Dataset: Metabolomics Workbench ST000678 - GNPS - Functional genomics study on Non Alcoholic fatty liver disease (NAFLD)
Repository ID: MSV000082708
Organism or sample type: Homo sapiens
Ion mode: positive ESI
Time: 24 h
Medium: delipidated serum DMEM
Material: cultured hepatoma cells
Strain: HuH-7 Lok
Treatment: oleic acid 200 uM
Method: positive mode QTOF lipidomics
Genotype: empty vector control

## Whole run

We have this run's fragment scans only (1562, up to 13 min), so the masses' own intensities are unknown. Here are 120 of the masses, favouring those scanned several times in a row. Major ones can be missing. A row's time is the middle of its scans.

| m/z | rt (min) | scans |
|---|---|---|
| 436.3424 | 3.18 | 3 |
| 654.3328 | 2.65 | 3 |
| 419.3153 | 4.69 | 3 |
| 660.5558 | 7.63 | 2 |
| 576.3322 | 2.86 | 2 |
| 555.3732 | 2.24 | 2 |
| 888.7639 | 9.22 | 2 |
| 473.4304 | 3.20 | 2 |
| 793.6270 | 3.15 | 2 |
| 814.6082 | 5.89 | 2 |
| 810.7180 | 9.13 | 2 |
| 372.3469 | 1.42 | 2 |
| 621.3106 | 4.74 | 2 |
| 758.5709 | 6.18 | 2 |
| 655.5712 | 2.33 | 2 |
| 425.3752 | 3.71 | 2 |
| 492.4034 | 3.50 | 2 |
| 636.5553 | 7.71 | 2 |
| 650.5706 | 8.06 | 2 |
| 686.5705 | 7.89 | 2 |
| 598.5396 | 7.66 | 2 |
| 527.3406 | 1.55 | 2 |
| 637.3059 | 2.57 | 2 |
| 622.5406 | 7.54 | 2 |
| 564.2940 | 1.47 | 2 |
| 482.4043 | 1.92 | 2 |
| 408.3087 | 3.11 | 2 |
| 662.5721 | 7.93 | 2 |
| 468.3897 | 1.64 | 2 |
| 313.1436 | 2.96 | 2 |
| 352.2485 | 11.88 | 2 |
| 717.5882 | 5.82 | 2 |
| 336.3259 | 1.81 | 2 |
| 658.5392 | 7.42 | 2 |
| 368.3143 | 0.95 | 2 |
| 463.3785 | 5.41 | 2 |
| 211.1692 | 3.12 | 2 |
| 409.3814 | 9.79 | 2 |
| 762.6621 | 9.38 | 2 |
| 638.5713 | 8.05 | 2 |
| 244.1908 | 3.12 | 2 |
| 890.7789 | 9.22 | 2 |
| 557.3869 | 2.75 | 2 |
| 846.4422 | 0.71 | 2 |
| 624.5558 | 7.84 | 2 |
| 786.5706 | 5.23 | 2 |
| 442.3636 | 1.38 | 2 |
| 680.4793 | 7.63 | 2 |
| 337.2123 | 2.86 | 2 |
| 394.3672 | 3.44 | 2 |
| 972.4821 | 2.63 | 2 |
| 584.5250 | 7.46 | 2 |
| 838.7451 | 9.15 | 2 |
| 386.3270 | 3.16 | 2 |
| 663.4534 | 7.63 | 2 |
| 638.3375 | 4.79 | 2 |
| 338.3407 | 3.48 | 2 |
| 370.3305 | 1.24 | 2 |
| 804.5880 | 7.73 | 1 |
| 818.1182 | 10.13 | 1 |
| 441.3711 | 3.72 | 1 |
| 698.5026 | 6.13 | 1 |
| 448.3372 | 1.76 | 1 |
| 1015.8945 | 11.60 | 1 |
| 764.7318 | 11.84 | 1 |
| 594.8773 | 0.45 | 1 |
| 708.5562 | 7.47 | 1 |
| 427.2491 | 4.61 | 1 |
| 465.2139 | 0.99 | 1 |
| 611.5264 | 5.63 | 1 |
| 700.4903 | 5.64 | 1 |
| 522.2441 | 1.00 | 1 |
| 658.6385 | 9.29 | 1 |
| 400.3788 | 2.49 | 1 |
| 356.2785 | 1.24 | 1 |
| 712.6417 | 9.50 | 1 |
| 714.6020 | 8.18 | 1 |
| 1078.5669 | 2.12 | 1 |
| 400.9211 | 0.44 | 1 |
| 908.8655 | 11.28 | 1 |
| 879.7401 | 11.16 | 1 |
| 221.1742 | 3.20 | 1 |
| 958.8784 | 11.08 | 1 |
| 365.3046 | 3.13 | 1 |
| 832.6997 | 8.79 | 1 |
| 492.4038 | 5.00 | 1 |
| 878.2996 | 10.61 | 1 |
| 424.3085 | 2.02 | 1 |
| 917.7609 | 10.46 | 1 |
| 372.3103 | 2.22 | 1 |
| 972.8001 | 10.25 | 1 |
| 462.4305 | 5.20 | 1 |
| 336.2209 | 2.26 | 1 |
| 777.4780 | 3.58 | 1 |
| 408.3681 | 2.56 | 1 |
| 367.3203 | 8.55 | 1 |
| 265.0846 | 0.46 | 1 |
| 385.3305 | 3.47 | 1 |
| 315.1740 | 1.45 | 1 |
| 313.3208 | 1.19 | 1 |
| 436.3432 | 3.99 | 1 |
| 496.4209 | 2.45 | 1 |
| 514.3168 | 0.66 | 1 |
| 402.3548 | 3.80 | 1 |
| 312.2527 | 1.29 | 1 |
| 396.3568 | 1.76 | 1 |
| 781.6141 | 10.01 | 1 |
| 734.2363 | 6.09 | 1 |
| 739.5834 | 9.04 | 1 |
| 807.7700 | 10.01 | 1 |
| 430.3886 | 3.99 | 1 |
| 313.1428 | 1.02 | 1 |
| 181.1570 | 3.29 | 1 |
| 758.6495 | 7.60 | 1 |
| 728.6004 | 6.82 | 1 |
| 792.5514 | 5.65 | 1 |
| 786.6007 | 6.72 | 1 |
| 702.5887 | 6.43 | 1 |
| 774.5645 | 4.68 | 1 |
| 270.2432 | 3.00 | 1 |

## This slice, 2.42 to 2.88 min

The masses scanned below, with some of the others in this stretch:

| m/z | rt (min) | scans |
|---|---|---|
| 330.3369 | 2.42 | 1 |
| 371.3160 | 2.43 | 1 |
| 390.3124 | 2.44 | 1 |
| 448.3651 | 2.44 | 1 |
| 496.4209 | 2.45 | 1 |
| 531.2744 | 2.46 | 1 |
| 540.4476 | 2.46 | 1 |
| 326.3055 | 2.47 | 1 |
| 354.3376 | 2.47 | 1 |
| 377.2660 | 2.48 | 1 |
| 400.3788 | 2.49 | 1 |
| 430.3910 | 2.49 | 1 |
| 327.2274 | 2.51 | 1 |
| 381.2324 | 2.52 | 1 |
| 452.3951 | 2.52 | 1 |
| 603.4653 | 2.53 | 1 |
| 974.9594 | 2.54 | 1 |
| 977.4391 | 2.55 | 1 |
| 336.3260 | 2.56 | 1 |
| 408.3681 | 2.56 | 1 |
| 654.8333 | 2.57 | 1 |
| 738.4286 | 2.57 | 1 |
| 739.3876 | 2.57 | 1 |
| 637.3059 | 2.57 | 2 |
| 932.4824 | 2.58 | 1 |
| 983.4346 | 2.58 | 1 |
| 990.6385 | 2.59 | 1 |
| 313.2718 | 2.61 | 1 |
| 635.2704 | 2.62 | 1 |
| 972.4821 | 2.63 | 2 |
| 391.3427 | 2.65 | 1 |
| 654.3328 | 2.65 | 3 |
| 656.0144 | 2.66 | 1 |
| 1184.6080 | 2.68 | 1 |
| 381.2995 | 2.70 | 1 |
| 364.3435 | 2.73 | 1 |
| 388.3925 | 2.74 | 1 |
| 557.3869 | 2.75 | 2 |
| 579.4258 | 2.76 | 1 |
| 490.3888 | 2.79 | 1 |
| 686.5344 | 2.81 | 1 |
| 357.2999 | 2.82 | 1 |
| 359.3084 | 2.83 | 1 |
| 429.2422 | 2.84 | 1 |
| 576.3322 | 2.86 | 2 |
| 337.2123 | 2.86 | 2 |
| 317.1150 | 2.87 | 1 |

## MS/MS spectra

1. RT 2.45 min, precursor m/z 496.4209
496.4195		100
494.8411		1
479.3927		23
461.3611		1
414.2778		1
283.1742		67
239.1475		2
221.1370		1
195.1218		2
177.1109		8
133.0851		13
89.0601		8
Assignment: Likely formula C26H54O7 ([M+NH4]+, ion C26H58NO7+). Likely class: Organooxygen compounds.
Peak formulas, by exact mass:
- m/z 283.1742 C12H27O7+
- m/z 479.3927 C26H55O7+ (NH3 lost)
- m/z 496.4195 precursor

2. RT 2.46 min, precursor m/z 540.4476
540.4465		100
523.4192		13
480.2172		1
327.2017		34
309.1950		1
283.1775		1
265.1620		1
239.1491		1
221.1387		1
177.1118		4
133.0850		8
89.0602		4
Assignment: Likely formula C28H58O8 ([M+NH4]+, ion C28H62NO8+).
Ranked candidates for C28H58O8 [M+NH4]+:
- CCCCCCCCCCCCCCOCCOCCOCCOCCOCCOCCOCCO: 0.26
- CCCCCCCCCCCCC(C)OCCOCCOCCOCCOCCOCCOCCO (in silico): 0.06
- something else: 0.68
Peak formulas, by exact mass:
- m/z 327.2017 C14H31O8+
- m/z 523.4192 C28H59O8+ (NH3 lost)
- m/z 540.4465 precursor

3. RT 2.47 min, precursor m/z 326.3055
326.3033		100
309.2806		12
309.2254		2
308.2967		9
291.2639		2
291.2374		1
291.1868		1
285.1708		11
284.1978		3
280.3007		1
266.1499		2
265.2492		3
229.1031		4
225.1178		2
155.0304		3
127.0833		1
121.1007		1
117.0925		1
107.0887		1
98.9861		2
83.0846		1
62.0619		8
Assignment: The ion is C20H40NO2+.

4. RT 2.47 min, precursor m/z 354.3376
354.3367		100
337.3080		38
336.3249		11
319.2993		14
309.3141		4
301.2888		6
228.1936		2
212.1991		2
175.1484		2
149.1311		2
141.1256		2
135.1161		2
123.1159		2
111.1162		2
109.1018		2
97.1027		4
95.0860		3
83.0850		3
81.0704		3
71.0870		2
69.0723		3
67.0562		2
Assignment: The ion is C22H44NO2+.
Peak formulas, by exact mass:
- m/z 81.0704 C6H9+
- m/z 83.0850 C6H11+
- m/z 95.0860 C7H11+
- m/z 109.1018 C8H13+
- m/z 111.1162 C8H15+
- m/z 123.1159 C9H15+
- m/z 135.1161 C10H15+
- m/z 175.1484 C13H19+
- m/z 301.2888 C22H37+ (2 H2O + NH3 lost)
- m/z 309.3141 C21H41O+ (CH3NO lost)
- m/z 319.2993 C22H39O+ (H2O + NH3 lost)
- m/z 336.3249 C22H42NO+ (H2O lost)
- m/z 337.3080 C22H41O2+ (NH3 lost)
- m/z 354.3367 precursor

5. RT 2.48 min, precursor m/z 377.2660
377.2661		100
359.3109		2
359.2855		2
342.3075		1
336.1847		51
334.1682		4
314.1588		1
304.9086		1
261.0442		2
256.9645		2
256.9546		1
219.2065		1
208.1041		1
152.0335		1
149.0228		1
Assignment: Tentative composition C21H38NaO4+. Another ion of the same compound would help confirm this.

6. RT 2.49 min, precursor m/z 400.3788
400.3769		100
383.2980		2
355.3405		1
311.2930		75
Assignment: The ion is C24H50NO3+.
Peak formulas, by exact mass:
- m/z 311.2930 C20H39O2+ (C4H11NO lost)
- m/z 400.3769 precursor

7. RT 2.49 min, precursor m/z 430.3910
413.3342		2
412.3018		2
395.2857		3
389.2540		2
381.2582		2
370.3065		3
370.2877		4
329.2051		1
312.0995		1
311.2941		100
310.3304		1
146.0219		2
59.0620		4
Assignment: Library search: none. Ranked ion formulas (unconfirmed): C25H52NO4+ 0.18.

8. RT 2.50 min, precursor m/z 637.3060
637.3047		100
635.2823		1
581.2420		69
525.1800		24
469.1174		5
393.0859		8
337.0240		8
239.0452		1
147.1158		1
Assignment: Tentative composition C33H51O8P2+. Another ion of the same compound would help confirm this.
Peak formulas, by exact mass:
- m/z 393.0859 C15H23O8P2+
- m/z 469.1174 C21H27O8P2+
- m/z 525.1800 C25H35O8P2+
- m/z 581.2420 C29H43O8P2+ (C4H8 lost)
- m/z 637.3047 precursor

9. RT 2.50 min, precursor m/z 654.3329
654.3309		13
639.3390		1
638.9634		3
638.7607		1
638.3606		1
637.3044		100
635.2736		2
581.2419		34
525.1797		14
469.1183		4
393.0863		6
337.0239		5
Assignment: [M+NH4]+ of C33H50O8P2; best candidate, uncertain: CC(C)(C)c1ccc(OP2(=O)OCC3(CO2)COP(=O)(Oc2ccc(C(C)(C)C)cc2C(C)(C)C)OC3)c(C(C)(C)C)c1.
Ranked candidates for C33H50O8P2 [M+NH4]+:
- CC(C)(C)c1ccc(OP2(=O)OCC3(CO2)COP(=O)(Oc2ccc(C(C)(C)C)cc2C(C)(C)C)OC3)c(C(C)(C)C)c1: 0.63
- something else: 0.37
Peak formulas, by exact mass:
- m/z 393.0863 C15H23O8P2+
- m/z 469.1183 C21H27O8P2+
- m/z 525.1797 C25H35O8P2+
- m/z 581.2419 C29H43O8P2+ (C4H11N lost)
- m/z 637.3044 C33H51O8P2+ (NH3 lost)
- m/z 654.3309 precursor

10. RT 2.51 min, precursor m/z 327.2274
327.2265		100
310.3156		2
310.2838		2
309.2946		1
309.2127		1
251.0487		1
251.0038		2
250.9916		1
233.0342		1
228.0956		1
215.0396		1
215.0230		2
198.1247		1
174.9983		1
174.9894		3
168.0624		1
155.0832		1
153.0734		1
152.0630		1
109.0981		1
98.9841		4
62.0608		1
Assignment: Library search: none. No confident formula. By mass alone: 62.0608 C2H8NO+.

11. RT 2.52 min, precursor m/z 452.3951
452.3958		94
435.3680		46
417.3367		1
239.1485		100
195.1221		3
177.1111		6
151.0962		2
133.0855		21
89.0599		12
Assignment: Likely formula C24H50O6 ([M+NH4]+, ion C24H54NO6+).
Ranked candidates for C24H50O6 [M+NH4]+:
- CCCCCCCCCCCCCCOCCOCCOCCOCCOCCO: 0.43
- CCCCCCCCCCCCC(C)OCCOCCOCCOCCOCCO (in silico): 0.05
- something else: 0.52
Peak formulas, by exact mass:
- m/z 239.1485 C10H23O6+
- m/z 435.3680 C24H51O6+ (NH3 lost)
- m/z 452.3958 precursor

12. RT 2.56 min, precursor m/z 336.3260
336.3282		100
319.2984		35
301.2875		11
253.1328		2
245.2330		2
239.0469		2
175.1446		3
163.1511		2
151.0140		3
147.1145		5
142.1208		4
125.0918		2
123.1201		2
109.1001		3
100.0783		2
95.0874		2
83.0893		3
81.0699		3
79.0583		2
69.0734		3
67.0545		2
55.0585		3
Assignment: The ion is C22H42NO+.
Peak formulas, by exact mass:
- m/z 67.0545 C5H7+
- m/z 81.0699 C6H9+
- m/z 109.1001 C8H13+
- m/z 301.2875 C22H37+ (H2O + NH3 lost)
- m/z 319.2984 C22H39O+ (NH3 lost)
- m/z 336.3282 precursor

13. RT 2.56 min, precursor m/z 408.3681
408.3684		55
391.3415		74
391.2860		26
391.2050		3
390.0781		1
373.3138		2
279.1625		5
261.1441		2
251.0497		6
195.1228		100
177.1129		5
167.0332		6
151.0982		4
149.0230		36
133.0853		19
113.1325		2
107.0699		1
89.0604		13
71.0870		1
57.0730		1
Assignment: Likely formula C22H46O5 ([M+NH4]+, ion C22H50NO5+).
Ranked candidates for C22H46O5 [M+NH4]+:
- 2-[2-[2-(2-tetradecoxyethoxy)ethoxy]ethoxy]ethanol, CCCCCCCCCCCCCCOCCOCCOCCOCCO: 0.50
- something else: 0.50
Peak formulas, by exact mass:
- m/z 195.1228 C8H19O5+
- m/z 391.3415 C22H47O5+ (NH3 lost)
- m/z 408.3684 precursor

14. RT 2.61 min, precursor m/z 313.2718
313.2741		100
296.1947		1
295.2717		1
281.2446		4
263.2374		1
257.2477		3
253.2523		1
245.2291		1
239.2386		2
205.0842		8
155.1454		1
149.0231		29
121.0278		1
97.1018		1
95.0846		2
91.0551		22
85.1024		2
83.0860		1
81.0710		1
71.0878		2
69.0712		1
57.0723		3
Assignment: The ion is C19H37O3+.

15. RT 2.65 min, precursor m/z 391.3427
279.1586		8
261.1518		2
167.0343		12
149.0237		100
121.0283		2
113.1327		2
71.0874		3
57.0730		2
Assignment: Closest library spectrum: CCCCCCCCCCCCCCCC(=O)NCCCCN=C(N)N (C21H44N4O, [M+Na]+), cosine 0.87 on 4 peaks; too weak to name it. No confident formula.

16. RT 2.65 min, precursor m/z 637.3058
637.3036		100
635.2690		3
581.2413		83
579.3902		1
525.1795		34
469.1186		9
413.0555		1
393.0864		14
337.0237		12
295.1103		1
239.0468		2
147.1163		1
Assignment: Appears at about the same time as scan 9, and together they fit one molecule, C33H50O8P2, as [M+NH4]+ there and [M+H]+ here. So this ion is probably C33H51O8P2+.
Peak formulas, by exact mass:
- m/z 337.0237 C11H15O8P2+
- m/z 393.0864 C15H23O8P2+
- m/z 469.1186 C21H27O8P2+
- m/z 525.1795 C25H35O8P2+
- m/z 581.2413 C29H43O8P2+ (C4H8 lost)
- m/z 637.3036 precursor

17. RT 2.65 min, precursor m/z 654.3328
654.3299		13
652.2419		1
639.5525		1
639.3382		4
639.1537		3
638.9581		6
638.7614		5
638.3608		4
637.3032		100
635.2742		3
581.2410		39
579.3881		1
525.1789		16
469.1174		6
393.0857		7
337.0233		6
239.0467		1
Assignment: [M+NH4]+ of C33H50O8P2; best candidate, uncertain: CC(C)(C)c1ccc(OP2(=O)OCC3(CO2)COP(=O)(Oc2ccc(C(C)(C)C)cc2C(C)(C)C)OC3)c(C(C)(C)C)c1.
Ranked candidates for C33H50O8P2 [M+NH4]+:
- CC(C)(C)c1ccc(OP2(=O)OCC3(CO2)COP(=O)(Oc2ccc(C(C)(C)C)cc2C(C)(C)C)OC3)c(C(C)(C)C)c1: 0.63
- something else: 0.37
Peak formulas, by exact mass:
- m/z 337.0233 C11H15O8P2+
- m/z 393.0857 C15H23O8P2+
- m/z 469.1174 C21H27O8P2+
- m/z 525.1789 C25H35O8P2+
- m/z 581.2410 C29H43O8P2+ (C4H11N lost)
- m/z 637.3032 C33H51O8P2+ (NH3 lost)
- m/z 654.3299 precursor

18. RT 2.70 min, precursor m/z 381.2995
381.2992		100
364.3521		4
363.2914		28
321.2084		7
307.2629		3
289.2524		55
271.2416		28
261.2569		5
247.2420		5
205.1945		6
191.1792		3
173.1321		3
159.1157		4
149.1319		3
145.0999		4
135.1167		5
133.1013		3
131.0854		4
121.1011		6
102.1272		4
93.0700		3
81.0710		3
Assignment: Likely formula C23H40O4 ([M+H]+, ion C23H41O4+).
Peak formulas, by exact mass:
- m/z 93.0700 C7H9+
- m/z 121.1011 C9H13+
- m/z 131.0854 C10H11+
- m/z 133.1013 C10H13+
- m/z 135.1167 C10H15+
- m/z 149.1319 C11H17+
- m/z 159.1157 C12H15+
- m/z 173.1321 C13H17+
- m/z 191.1792 C14H23+
- m/z 205.1945 C15H25+
- m/z 247.2420 C18H31+
- m/z 261.2569 C19H33+
- m/z 271.2416 C20H31+
- m/z 289.2524 C20H33O+ (C3H8O3 lost)
- m/z 307.2629 C20H35O2+ (C3H6O2 lost)
- m/z 363.2914 C23H39O3+ (H2O lost)
- m/z 381.2992 precursor

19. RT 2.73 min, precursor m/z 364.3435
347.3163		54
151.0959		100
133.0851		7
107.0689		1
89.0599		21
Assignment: [M+NH4]+ of C20H42O4; probably 2-[2-(2-tetradecoxyethoxy)ethoxy]ethanol, CCCCCCCCCCCCCCOCCOCCOCCO or a near isomer.
Peak formulas, by exact mass:
- m/z 151.0959 C6H15O4+
- m/z 347.3163 C20H43O4+ (NH3 lost)

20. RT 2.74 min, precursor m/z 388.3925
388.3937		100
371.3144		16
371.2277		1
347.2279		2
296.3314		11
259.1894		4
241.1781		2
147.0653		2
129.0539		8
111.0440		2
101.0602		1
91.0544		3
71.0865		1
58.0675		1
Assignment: The ion is C27H50N+.

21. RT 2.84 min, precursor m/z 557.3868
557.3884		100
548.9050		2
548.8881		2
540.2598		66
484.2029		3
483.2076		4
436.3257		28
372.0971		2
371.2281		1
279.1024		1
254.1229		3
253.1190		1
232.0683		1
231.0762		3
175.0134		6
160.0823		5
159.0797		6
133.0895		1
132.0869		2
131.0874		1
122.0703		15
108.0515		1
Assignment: Likely formula C32H53N4O2S ([M]+, ion C32H53N4O2S+).

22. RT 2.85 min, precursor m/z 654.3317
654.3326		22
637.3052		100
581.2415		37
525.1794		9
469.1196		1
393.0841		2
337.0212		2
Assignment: [M+NH4]+ of C33H50O8P2; best candidate, uncertain: CC(C)(C)c1ccc(OP2(=O)OCC3(CO2)COP(=O)(Oc2ccc(C(C)(C)C)cc2C(C)(C)C)OC3)c(C(C)(C)C)c1.
Ranked candidates for C33H50O8P2 [M+NH4]+:
- CC(C)(C)c1ccc(OP2(=O)OCC3(CO2)COP(=O)(Oc2ccc(C(C)(C)C)cc2C(C)(C)C)OC3)c(C(C)(C)C)c1: 0.63
- something else: 0.37
Peak formulas, by exact mass:
- m/z 525.1794 C25H35O8P2+
- m/z 581.2415 C29H43O8P2+ (C4H11N lost)
- m/z 637.3052 C33H51O8P2+ (NH3 lost)
- m/z 654.3326 precursor

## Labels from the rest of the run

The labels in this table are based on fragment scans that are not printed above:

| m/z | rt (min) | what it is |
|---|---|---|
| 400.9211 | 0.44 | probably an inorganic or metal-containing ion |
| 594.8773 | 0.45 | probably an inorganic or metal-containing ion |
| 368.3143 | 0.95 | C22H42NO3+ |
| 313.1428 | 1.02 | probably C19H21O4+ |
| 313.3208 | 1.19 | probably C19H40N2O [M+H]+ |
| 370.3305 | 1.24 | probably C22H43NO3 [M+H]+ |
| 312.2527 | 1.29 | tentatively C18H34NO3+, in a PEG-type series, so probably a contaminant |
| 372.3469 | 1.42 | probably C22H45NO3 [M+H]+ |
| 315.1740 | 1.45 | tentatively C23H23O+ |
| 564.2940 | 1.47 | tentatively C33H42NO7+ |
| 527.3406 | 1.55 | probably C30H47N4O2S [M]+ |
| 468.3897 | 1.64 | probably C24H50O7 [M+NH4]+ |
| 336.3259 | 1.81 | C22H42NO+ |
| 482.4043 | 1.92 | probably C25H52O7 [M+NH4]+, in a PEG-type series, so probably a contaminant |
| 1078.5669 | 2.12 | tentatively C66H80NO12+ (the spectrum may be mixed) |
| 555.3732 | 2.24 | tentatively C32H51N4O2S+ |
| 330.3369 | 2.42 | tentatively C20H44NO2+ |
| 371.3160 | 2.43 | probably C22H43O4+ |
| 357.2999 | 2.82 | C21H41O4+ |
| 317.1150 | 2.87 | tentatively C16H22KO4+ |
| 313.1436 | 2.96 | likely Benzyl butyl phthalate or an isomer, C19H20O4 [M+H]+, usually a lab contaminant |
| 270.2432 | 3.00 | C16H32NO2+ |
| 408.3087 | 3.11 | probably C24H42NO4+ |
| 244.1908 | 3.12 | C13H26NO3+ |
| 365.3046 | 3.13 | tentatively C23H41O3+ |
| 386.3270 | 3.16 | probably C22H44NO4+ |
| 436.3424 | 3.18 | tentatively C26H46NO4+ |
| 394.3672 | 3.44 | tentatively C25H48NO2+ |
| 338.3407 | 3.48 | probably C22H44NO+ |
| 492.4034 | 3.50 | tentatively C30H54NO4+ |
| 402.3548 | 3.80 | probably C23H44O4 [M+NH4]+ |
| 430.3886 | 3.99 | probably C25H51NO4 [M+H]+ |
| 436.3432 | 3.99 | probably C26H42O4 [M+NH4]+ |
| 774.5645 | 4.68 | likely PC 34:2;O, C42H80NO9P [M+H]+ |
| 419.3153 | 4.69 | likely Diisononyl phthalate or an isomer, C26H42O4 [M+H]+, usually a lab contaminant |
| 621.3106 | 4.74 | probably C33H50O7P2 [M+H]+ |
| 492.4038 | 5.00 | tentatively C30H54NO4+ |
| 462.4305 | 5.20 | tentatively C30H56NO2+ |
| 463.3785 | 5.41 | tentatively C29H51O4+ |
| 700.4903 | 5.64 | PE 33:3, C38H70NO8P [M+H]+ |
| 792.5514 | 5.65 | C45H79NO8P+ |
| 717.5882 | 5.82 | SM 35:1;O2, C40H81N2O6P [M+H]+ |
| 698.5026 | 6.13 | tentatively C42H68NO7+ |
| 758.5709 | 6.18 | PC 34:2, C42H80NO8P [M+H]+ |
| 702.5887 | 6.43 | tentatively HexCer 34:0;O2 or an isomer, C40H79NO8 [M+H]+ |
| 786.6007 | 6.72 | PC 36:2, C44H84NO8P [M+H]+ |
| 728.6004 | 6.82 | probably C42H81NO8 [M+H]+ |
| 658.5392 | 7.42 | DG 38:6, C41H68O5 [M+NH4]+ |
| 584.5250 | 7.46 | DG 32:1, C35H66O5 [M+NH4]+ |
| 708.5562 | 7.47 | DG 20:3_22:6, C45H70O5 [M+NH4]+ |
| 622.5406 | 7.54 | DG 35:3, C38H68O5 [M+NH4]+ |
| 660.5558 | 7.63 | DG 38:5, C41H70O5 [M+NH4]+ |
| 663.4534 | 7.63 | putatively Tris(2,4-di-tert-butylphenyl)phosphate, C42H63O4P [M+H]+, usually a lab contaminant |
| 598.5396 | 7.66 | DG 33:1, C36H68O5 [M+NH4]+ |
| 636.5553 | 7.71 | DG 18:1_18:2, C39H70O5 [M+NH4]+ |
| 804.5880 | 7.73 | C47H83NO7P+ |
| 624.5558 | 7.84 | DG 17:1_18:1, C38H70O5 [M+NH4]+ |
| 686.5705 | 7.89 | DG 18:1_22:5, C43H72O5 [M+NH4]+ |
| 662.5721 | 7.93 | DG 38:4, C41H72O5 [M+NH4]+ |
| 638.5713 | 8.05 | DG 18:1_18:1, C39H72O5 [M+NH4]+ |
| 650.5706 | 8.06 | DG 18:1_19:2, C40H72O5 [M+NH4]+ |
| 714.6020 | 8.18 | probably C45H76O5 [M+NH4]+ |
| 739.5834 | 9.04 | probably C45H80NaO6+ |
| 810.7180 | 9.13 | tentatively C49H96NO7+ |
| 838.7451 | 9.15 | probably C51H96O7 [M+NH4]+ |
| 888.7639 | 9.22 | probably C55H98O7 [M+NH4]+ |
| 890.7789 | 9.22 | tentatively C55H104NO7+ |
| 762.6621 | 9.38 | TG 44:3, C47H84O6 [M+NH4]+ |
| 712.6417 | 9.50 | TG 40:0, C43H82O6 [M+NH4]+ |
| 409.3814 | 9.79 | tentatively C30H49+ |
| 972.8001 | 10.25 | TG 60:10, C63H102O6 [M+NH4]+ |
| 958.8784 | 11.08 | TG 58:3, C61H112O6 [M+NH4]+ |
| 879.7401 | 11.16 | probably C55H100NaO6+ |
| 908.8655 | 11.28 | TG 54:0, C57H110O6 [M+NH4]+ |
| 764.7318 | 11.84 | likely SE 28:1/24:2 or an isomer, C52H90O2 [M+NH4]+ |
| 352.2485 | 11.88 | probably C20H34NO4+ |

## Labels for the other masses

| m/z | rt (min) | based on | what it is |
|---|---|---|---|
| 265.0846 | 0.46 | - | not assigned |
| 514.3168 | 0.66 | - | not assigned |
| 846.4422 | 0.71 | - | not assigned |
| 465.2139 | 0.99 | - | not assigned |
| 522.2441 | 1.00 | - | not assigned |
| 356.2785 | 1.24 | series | probably an ethoxylated polymer, in a series with steps of C2H4O |
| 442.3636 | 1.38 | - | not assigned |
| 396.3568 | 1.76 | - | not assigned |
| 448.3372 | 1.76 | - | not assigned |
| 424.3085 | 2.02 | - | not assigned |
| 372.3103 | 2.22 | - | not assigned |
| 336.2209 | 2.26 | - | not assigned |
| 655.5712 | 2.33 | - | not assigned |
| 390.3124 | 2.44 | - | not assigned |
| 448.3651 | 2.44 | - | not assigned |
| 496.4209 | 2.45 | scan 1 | probably C26H54O7 [M+NH4]+, in a PEG-type series, so probably a contaminant |
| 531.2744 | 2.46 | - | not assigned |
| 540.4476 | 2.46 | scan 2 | probably C28H58O8 [M+NH4]+, in a PEG-type series, so probably a contaminant |
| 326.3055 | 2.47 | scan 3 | probably C20H40NO2+ |
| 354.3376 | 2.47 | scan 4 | C22H44NO2+ |
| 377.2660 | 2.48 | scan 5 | tentatively C21H38NaO4+ |
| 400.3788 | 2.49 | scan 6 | C24H50NO3+ |
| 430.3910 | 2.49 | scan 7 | not assigned |
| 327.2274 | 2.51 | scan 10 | not assigned |
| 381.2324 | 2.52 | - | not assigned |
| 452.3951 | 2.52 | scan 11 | probably C24H50O6 [M+NH4]+, in a PEG-type series, so probably a contaminant |
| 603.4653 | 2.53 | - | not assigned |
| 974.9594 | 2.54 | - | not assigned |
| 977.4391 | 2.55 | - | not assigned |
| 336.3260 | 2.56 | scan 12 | C22H42NO+ |
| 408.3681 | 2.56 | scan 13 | probably C22H46O5 [M+NH4]+, in a PEG-type series, so probably a contaminant |
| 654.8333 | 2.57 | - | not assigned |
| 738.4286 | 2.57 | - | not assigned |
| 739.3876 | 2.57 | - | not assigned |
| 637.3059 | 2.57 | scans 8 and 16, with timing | probably [M+H]+ of the molecule that gives 654.3328 (C33H50O8P2), usually a lab contaminant |
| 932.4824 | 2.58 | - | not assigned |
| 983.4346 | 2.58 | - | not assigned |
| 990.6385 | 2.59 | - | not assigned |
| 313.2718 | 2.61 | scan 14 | probably C19H37O3+ |
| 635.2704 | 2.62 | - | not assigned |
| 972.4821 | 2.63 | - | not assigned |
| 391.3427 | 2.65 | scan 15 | not assigned |
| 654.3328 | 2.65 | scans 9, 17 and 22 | tentatively CC(C)(C)c1ccc(OP2(=O)OCC3(CO2)COP(=O)(Oc2ccc(C(C)(C)C)cc2C(C)(C)C)OC3)c(C(C)(C)C)c1, C33H50O8P2 [M+NH4]+, usually a lab contaminant |
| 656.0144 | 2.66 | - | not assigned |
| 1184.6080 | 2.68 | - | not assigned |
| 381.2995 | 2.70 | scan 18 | probably C23H40O4 [M+H]+ |
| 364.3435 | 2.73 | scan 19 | likely 2-[2-(2-tetradecoxyethoxy)ethoxy]ethanol or an isomer, C20H42O4 [M+NH4]+, usually a lab contaminant |
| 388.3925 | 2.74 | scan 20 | probably C27H50N+ |
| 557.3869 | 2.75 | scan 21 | probably C32H53N4O2S [M]+ |
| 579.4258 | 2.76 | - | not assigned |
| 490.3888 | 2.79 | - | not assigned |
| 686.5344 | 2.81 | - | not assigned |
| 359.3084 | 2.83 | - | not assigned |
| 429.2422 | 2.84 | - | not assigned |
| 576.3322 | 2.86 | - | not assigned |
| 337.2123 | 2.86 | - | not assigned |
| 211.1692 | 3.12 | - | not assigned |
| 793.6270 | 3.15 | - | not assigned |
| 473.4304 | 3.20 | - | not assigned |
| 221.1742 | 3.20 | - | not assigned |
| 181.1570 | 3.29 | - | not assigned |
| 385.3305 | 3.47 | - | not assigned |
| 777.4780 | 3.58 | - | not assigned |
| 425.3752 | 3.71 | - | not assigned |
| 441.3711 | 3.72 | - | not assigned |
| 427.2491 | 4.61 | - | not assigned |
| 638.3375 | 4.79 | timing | probably [M+NH4]+ of the molecule that gives 621.3106 (C33H50O7P2) |
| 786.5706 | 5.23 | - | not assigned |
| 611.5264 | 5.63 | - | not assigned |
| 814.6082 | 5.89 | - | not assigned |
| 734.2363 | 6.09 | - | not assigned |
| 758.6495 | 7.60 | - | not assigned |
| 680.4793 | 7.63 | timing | probably [M+NH4]+ of the molecule that gives 663.4534 (putatively Tris(2,4-di-tert-butylphenyl)phosphate), usually a lab contaminant |
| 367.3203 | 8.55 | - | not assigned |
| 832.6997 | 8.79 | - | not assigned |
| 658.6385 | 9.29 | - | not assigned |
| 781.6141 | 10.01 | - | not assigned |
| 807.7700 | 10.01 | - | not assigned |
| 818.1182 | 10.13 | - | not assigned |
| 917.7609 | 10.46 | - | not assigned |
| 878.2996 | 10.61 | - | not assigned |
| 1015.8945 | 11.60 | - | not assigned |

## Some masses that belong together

- At 2.65 min, 2 masses probably come from one molecule, tentatively CC(C)(C)c1ccc(OP2(=O)OCC3(CO2)COP(=O)(Oc2ccc(C(C)(C)C)cc2C(C)(C)C)OC3)c(C(C)(C)C)c1 (C33H50O8P2), usually a lab contaminant: 654.3328 [M+NH4]+ and 637.3059 [M+H]+.
- At 4.74 min, 2 masses probably come from one molecule, C33H50O7P2: 621.3106 [M+H]+ and 638.3375 [M+NH4]+.
- At 7.63 min, 2 masses probably come from one molecule, putatively Tris(2,4-di-tert-butylphenyl)phosphate (C42H63O4P), usually a lab contaminant: 663.4534 [M+H]+ and 680.4793 [M+NH4]+.